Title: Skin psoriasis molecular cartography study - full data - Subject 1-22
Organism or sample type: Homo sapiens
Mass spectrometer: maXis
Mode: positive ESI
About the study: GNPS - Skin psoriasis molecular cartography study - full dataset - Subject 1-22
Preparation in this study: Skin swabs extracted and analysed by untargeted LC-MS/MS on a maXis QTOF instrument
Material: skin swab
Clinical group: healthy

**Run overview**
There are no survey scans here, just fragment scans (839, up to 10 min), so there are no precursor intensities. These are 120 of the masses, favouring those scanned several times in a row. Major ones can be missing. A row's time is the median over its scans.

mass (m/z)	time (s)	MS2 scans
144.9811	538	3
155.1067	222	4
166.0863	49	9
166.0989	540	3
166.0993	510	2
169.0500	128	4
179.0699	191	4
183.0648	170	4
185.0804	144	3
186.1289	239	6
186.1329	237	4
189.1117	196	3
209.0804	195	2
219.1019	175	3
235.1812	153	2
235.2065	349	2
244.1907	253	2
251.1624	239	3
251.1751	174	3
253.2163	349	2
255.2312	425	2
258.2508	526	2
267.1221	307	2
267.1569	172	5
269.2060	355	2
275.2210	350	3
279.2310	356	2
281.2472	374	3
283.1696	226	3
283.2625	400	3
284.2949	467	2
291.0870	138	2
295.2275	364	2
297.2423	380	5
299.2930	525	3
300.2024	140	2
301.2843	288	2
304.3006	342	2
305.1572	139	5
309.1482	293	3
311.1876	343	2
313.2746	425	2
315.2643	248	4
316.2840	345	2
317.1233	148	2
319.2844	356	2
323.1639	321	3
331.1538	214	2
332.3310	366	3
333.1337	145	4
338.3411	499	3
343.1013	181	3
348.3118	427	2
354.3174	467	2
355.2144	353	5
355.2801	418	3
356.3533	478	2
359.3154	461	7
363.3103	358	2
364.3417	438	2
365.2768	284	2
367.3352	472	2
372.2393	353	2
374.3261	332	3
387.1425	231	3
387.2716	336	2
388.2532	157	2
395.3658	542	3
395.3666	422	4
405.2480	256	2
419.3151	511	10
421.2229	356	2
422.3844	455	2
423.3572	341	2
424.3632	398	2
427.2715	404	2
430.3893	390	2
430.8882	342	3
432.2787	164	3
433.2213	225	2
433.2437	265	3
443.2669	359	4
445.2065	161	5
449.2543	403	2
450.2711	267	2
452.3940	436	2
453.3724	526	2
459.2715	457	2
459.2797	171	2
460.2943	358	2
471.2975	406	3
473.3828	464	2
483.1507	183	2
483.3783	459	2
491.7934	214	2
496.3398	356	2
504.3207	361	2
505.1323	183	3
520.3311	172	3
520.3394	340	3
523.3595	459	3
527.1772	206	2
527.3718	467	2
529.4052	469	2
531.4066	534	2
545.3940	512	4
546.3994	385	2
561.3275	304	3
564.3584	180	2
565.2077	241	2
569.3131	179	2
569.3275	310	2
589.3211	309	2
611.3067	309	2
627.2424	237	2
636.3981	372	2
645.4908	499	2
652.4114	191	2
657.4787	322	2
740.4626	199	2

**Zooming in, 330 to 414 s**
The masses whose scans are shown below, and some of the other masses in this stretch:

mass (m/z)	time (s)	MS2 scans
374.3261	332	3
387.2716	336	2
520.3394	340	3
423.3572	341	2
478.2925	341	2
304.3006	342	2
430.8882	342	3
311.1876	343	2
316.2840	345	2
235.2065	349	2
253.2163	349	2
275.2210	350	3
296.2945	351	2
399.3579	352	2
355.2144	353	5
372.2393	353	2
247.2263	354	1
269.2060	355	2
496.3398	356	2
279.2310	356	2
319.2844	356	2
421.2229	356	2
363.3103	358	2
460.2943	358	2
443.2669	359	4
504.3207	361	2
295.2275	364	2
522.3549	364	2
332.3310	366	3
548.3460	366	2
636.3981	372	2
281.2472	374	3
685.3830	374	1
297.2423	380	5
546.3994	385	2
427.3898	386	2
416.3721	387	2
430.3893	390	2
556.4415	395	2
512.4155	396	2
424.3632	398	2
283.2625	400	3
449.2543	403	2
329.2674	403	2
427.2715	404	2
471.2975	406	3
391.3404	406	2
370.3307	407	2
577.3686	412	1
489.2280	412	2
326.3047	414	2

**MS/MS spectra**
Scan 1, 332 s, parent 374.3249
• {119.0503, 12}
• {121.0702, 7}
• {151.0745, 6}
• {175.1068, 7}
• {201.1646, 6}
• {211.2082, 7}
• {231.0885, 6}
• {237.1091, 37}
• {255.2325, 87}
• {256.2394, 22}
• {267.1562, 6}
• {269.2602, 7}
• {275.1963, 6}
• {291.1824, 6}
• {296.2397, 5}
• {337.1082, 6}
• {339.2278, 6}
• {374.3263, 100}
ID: Tentative composition C21H44NO4+. A better scan would help confirm this.
Fragment ions:
151.0745 C9H11O2+
201.1646 C15H21+
255.2325 C16H31O2+
374.3263 C21H44NO4+ (precursor)

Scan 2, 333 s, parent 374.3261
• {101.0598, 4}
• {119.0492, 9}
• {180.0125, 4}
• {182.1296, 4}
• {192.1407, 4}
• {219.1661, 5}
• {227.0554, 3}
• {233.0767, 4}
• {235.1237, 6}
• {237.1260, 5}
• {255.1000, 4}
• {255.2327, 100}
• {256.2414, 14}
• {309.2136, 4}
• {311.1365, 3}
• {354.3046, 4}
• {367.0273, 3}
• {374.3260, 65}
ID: Tentative composition C21H44NO4+. A better scan would help confirm this.
Fragment ions:
101.0598 C5H9O2+
119.0492 C8H7O+
255.2327 C16H31O2+
374.3260 C21H44NO4+ (precursor)

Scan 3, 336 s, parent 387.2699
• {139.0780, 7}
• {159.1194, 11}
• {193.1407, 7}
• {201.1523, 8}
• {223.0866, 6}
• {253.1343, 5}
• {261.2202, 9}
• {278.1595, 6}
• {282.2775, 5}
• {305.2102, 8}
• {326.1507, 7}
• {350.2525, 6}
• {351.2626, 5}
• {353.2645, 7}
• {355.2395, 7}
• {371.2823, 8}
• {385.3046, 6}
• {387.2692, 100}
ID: Tentative composition C19H40NaO6+. This ion alone may not settle the call.

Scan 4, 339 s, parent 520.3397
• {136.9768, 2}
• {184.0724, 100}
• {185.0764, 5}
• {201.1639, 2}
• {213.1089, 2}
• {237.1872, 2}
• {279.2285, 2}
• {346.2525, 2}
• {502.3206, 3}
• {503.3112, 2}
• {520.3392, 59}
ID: Likely formula C26H50NO7P ([M+H]+, ion C26H51NO7P+). A better scan would help confirm this.
Fragment ions:
184.0724 C5H15NO4P+
520.3392 C26H51NO7P+ (precursor)

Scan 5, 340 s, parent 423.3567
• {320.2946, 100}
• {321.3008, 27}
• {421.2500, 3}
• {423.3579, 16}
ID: Tentatively CCCCCC=CCC=CCCCCCCCC(=O)NCCC[N+](C)(C)CC(=O)[O-] or a related isomer (C25H46N2O3, [M+H]+).
Fragment ions:
320.2946 C21H38NO+
423.3579 C25H47N2O3+ (precursor)

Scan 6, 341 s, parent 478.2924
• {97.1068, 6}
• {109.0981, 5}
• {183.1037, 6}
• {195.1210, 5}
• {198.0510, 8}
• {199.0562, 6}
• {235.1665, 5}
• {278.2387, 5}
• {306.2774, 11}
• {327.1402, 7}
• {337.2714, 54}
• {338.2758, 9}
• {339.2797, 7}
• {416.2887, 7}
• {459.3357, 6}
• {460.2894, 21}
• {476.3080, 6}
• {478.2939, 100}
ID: Tentative composition C23H45NO7P+.
Fragment ions:
183.1037 C13H13N+•
198.0510 C5H13NO5P+
306.2774 C20H36NO+
337.2714 C21H37O3+
478.2939 C23H45NO7P+ (precursor)

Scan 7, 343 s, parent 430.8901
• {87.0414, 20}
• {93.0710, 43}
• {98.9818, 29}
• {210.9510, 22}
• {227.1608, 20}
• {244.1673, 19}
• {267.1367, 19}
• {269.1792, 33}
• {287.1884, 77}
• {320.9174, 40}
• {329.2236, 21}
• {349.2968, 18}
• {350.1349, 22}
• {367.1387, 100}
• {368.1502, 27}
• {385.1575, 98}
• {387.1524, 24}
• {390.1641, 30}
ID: Small ions: 93.0710 C7H9+. Formula: undetermined. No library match.

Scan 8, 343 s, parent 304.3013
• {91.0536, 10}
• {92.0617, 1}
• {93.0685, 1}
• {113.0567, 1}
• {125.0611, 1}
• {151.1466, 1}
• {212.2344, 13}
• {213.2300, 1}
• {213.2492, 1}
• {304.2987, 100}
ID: The ion is C21H38N+. A better scan would help confirm this.

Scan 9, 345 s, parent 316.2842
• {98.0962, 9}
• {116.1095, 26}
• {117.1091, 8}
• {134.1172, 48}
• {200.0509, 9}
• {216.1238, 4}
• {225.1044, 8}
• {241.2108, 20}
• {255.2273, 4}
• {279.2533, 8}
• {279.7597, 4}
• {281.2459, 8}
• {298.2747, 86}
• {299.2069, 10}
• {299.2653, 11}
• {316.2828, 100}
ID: Likely formula C18H37NO3 ([M+H]+, ion C18H38NO3+). A better scan would help confirm this.
Fragment ions:
98.0962 C6H12N+
134.1172 C6H16NO2+
281.2459 C18H33O2+
298.2747 C18H36NO2+
316.2828 C18H38NO3+ (precursor)
Ranked candidates for C18H37NO3 [M+H]+:
N,N-bis(3-hydroxypropyl)dodecanamide, CCCCCCCCCCCC(=O)N(CCCO)CCCO (11%)
N,N-bis(2-hydroxypropyl)dodecanamide, CCCCCCCCCCCC(=O)N(CC(C)O)CC(C)O (10%)
other (79%)

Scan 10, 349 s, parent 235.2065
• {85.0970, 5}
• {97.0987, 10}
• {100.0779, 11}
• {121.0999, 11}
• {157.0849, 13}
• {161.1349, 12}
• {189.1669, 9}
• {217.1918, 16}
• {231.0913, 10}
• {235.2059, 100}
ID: Tentative composition C16H27O+. A better scan would help confirm this.

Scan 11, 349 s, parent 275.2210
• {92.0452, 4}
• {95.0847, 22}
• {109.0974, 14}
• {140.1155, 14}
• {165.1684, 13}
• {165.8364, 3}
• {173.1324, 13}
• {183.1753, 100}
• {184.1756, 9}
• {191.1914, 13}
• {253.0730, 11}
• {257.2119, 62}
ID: Likely the lipid MG 12:0 (C15H30O4, [M+H]+).
Fragment ions:
95.0847 C7H11+
173.1324 C13H17+
183.1753 C12H23O+
257.2119 C15H29O3+

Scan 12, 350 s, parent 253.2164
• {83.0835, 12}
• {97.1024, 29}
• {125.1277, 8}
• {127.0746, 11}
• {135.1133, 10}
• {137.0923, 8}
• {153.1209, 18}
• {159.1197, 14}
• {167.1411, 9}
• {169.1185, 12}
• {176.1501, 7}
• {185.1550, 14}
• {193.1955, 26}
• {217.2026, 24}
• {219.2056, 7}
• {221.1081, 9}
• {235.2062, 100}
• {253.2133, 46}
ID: A weak lead: FA 16:2, C16H28O2, [M+H]+.
Fragment ions:
127.0746 C7H11O2+
193.1955 C14H25+
235.2062 C16H27O+
253.2133 C16H29O2+ (precursor)

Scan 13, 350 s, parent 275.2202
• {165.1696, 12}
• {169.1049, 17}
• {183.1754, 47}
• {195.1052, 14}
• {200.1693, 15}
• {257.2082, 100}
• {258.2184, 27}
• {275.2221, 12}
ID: The ion is C15H31O4+. A better scan would help confirm this.

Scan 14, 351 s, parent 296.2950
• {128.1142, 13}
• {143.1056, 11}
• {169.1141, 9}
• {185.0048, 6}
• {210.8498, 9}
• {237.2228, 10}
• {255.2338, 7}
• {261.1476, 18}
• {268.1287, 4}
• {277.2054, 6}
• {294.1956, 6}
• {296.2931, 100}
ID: Tentative composition C19H38NO+. A better scan would help confirm this.

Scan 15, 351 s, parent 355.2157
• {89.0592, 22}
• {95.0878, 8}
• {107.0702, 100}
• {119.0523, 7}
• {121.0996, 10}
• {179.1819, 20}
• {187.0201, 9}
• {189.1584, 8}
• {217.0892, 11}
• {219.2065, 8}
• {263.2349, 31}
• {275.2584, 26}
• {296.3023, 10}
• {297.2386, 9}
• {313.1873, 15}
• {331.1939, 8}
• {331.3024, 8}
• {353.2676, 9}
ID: Likely 2-(2-dodecoxyethoxy)ethyl hydrogen sulfate, CCCCCCCCCCCCOCCOCCOS(=O)(=O)O or a close isomer (C16H34O6S, [M+H]+). A better scan would help confirm this.
Fragment ions:
89.0592 C4H9O2+
107.0702 C4H11O3+
119.0523 C5H11OS+
275.2584 C16H35O3+

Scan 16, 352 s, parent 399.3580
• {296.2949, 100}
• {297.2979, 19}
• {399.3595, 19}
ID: Likely pendecamaine, CCCCCCCCCCCCCCCC(=O)NCCC[N+](C)(C)CC(=O)[O-] or a close isomer (C23H46N2O3, [M+H]+).
Fragment ions:
296.2949 C19H38NO+
399.3595 C23H47N2O3+ (precursor)

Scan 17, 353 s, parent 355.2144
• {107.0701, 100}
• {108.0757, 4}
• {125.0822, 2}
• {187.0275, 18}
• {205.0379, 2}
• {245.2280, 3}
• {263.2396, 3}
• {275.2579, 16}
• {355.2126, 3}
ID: Likely 2-(2-dodecoxyethoxy)ethyl hydrogen sulfate, CCCCCCCCCCCCOCCOCCOS(=O)(=O)O or a close isomer (C16H34O6S, [M+H]+). Likely class: Organic sulfuric acids and derivatives.
Fragment ions:
107.0701 C4H11O3+
187.0275 C4H11O6S+
275.2579 C16H35O3+
355.2126 C16H35O6S+ (precursor)

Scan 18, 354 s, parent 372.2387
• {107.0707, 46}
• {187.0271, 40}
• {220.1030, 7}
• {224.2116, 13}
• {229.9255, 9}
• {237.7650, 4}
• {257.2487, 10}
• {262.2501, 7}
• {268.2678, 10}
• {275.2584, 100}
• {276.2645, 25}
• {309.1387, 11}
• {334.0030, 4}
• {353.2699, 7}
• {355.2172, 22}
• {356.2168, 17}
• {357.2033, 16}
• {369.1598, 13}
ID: Comes out with scan 15, and together they fit one molecule, C16H34O6S, as [M+H]+ there and [M+NH4]+ here. Tentatively 2-(2-dodecoxyethoxy)ethyl hydrogen sulfate, CCCCCCCCCCCCOCCOCCOS(=O)(=O)O or a related isomer (C16H34O6S, [M+NH4]+). A better scan would help confirm this.
Fragment ions:
107.0707 C4H11O3+
187.0271 C4H11O6S+
275.2584 C16H35O3+
355.2172 C16H35O6S+

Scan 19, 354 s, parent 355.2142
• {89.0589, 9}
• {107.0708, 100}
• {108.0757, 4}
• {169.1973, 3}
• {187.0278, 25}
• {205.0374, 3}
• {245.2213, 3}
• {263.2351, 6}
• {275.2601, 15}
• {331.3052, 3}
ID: Likely formula C16H34O6S ([M+H]+, ion C16H35O6S+). This ion alone may not settle the call.
Fragment ions:
89.0589 C4H9O2+
107.0708 C4H11O3+
187.0278 C4H11O6S+

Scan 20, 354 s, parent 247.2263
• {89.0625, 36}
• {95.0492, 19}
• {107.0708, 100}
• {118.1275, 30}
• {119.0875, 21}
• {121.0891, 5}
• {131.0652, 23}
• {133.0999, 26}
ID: Tentative composition C14H31O3+.

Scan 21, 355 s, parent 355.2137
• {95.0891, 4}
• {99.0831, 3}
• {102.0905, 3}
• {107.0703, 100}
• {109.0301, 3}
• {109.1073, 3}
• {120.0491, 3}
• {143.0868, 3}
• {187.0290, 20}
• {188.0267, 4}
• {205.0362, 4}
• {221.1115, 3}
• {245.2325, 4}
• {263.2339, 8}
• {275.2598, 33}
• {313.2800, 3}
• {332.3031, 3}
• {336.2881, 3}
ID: Likely formula C16H34O6S ([M+H]+, ion C16H35O6S+). A better scan would help confirm this.
Fragment ions:
107.0703 C4H11O3+
275.2598 C16H35O3+
Ranked candidates for C16H34O6S [M+H]+:
2-(2-dodecoxyethoxy)ethyl hydrogen sulfate, CCCCCCCCCCCCOCCOCCOS(=O)(=O)O (29%)
dodecyl 2-(2-hydroxyethoxy)ethyl sulfate, CCCCCCCCCCCCOS(=O)(=O)OCCOCCO (9%)
other (62%)

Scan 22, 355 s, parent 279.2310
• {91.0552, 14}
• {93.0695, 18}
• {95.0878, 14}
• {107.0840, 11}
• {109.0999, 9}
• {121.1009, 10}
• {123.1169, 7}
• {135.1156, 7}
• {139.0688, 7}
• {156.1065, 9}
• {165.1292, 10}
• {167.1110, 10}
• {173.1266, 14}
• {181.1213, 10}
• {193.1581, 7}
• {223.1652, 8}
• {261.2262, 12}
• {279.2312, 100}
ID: The ion is C18H31O2+.

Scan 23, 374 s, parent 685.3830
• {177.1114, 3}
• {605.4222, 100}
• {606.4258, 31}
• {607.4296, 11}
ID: Likely formula C30H62O13S ([M+Na]+, ion C30H62NaO13S+).
Fragment ions:
605.4222 C30H62NaO10+
Ranked candidates for C30H62O13S [M+Na]+:
CCCCCCCCCCCCOCCOCCOCCOCCOCCOCCOCCOCCOCCOS(=O)(=O)O (48%)
other (52%)

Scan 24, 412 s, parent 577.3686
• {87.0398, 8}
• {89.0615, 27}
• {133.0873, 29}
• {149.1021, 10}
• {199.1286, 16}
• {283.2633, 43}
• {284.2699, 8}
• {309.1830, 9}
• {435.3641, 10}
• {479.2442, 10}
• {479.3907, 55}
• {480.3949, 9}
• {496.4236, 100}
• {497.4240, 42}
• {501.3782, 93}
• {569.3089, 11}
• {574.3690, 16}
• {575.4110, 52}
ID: Neutral losses: H3PO4 to 479.3907. Formula: undetermined. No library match.

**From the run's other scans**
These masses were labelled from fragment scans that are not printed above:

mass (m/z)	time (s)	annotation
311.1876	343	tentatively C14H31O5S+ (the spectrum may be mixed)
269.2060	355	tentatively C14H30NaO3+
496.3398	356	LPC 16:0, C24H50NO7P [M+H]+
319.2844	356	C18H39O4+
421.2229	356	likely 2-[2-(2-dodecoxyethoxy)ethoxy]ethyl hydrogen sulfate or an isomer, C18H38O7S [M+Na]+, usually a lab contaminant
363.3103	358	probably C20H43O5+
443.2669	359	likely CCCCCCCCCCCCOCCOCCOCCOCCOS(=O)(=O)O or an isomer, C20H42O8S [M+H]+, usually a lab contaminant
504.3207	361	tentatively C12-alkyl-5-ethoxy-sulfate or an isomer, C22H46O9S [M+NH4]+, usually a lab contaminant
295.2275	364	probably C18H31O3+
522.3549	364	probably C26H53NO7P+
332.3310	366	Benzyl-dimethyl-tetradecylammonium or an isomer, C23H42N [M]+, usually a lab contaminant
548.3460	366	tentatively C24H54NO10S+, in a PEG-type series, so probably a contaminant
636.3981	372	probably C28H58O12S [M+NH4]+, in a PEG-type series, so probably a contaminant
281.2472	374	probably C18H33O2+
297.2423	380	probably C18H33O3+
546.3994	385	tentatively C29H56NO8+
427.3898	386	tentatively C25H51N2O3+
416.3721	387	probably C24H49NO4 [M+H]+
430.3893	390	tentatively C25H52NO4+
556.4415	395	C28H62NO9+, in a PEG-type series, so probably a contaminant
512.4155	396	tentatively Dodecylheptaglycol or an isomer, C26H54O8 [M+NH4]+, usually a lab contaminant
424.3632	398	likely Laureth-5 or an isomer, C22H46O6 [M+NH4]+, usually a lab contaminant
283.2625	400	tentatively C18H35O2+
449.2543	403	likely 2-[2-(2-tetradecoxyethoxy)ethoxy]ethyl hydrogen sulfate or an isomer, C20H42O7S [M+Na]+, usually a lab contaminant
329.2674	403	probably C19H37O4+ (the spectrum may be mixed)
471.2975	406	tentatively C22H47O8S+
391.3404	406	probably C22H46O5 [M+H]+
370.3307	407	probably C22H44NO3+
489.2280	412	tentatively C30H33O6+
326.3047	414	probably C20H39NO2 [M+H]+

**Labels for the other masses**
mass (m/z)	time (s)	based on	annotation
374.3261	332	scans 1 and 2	tentatively C21H44NO4+
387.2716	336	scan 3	tentatively C19H40NaO6+
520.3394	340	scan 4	probably C26H50NO7P [M+H]+
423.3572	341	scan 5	tentatively CCCCCC=CCC=CCCCCCCCC(=O)NCCC[N+](C)(C)CC(=O)[O-] or an isomer, C25H46N2O3 [M+H]+
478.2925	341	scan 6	tentatively C23H45NO7P+
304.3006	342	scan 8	probably C21H38N+
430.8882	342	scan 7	unassigned
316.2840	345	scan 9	probably C18H37NO3 [M+H]+
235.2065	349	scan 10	tentatively C16H27O+
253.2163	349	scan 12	tentatively FA 16:2, C16H28O2 [M+H]+
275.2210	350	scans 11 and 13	likely MG 12:0, C15H30O4 [M+H]+
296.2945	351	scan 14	tentatively C19H38NO+
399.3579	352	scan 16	likely pendecamaine or an isomer, C23H46N2O3 [M+H]+, usually a lab contaminant
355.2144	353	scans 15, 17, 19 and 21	likely 2-(2-dodecoxyethoxy)ethyl hydrogen sulfate or an isomer, C16H34O6S [M+H]+, usually a lab contaminant
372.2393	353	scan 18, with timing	probably [M+NH4]+ of the molecule that gives 355.2144 (likely 2-(2-dodecoxyethoxy)ethyl hydrogen sulfate or an isomer), usually a lab contaminant
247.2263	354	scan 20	tentatively C14H31O3+
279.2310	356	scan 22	probably C18H31O2+
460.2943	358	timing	probably [M+NH4]+ of the molecule that gives 443.2669 (likely CCCCCCCCCCCCOCCOCCOCCOCCOS(=O)(=O)O or an isomer), usually a lab contaminant
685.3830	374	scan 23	probably C30H62O13S [M+Na]+
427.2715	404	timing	probably [M+H]+ of the molecule that gives 449.2543 (C20H42O7S), usually a lab contaminant
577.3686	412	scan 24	unassigned

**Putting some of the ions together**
- At 353 s, 2 masses probably come from one molecule, likely 2-(2-dodecoxyethoxy)ethyl hydrogen sulfate or an isomer (C16H34O6S), usually a lab contaminant: 355.2144 [M+H]+ and 372.2393 [M+NH4]+.
- At 359 s, 2 masses probably come from one molecule, likely CCCCCCCCCCCCOCCOCCOCCOCCOS(=O)(=O)O or an isomer (C20H42O8S), usually a lab contaminant: 443.2669 [M+H]+ and 460.2943 [M+NH4]+.
- At 403 s, 2 masses probably come from one molecule, likely 2-[2-(2-tetradecoxyethoxy)ethoxy]ethyl hydrogen sulfate or an isomer (C20H42O7S), usually a lab contaminant: 449.2543 [M+Na]+ and 427.2715 [M+H]+.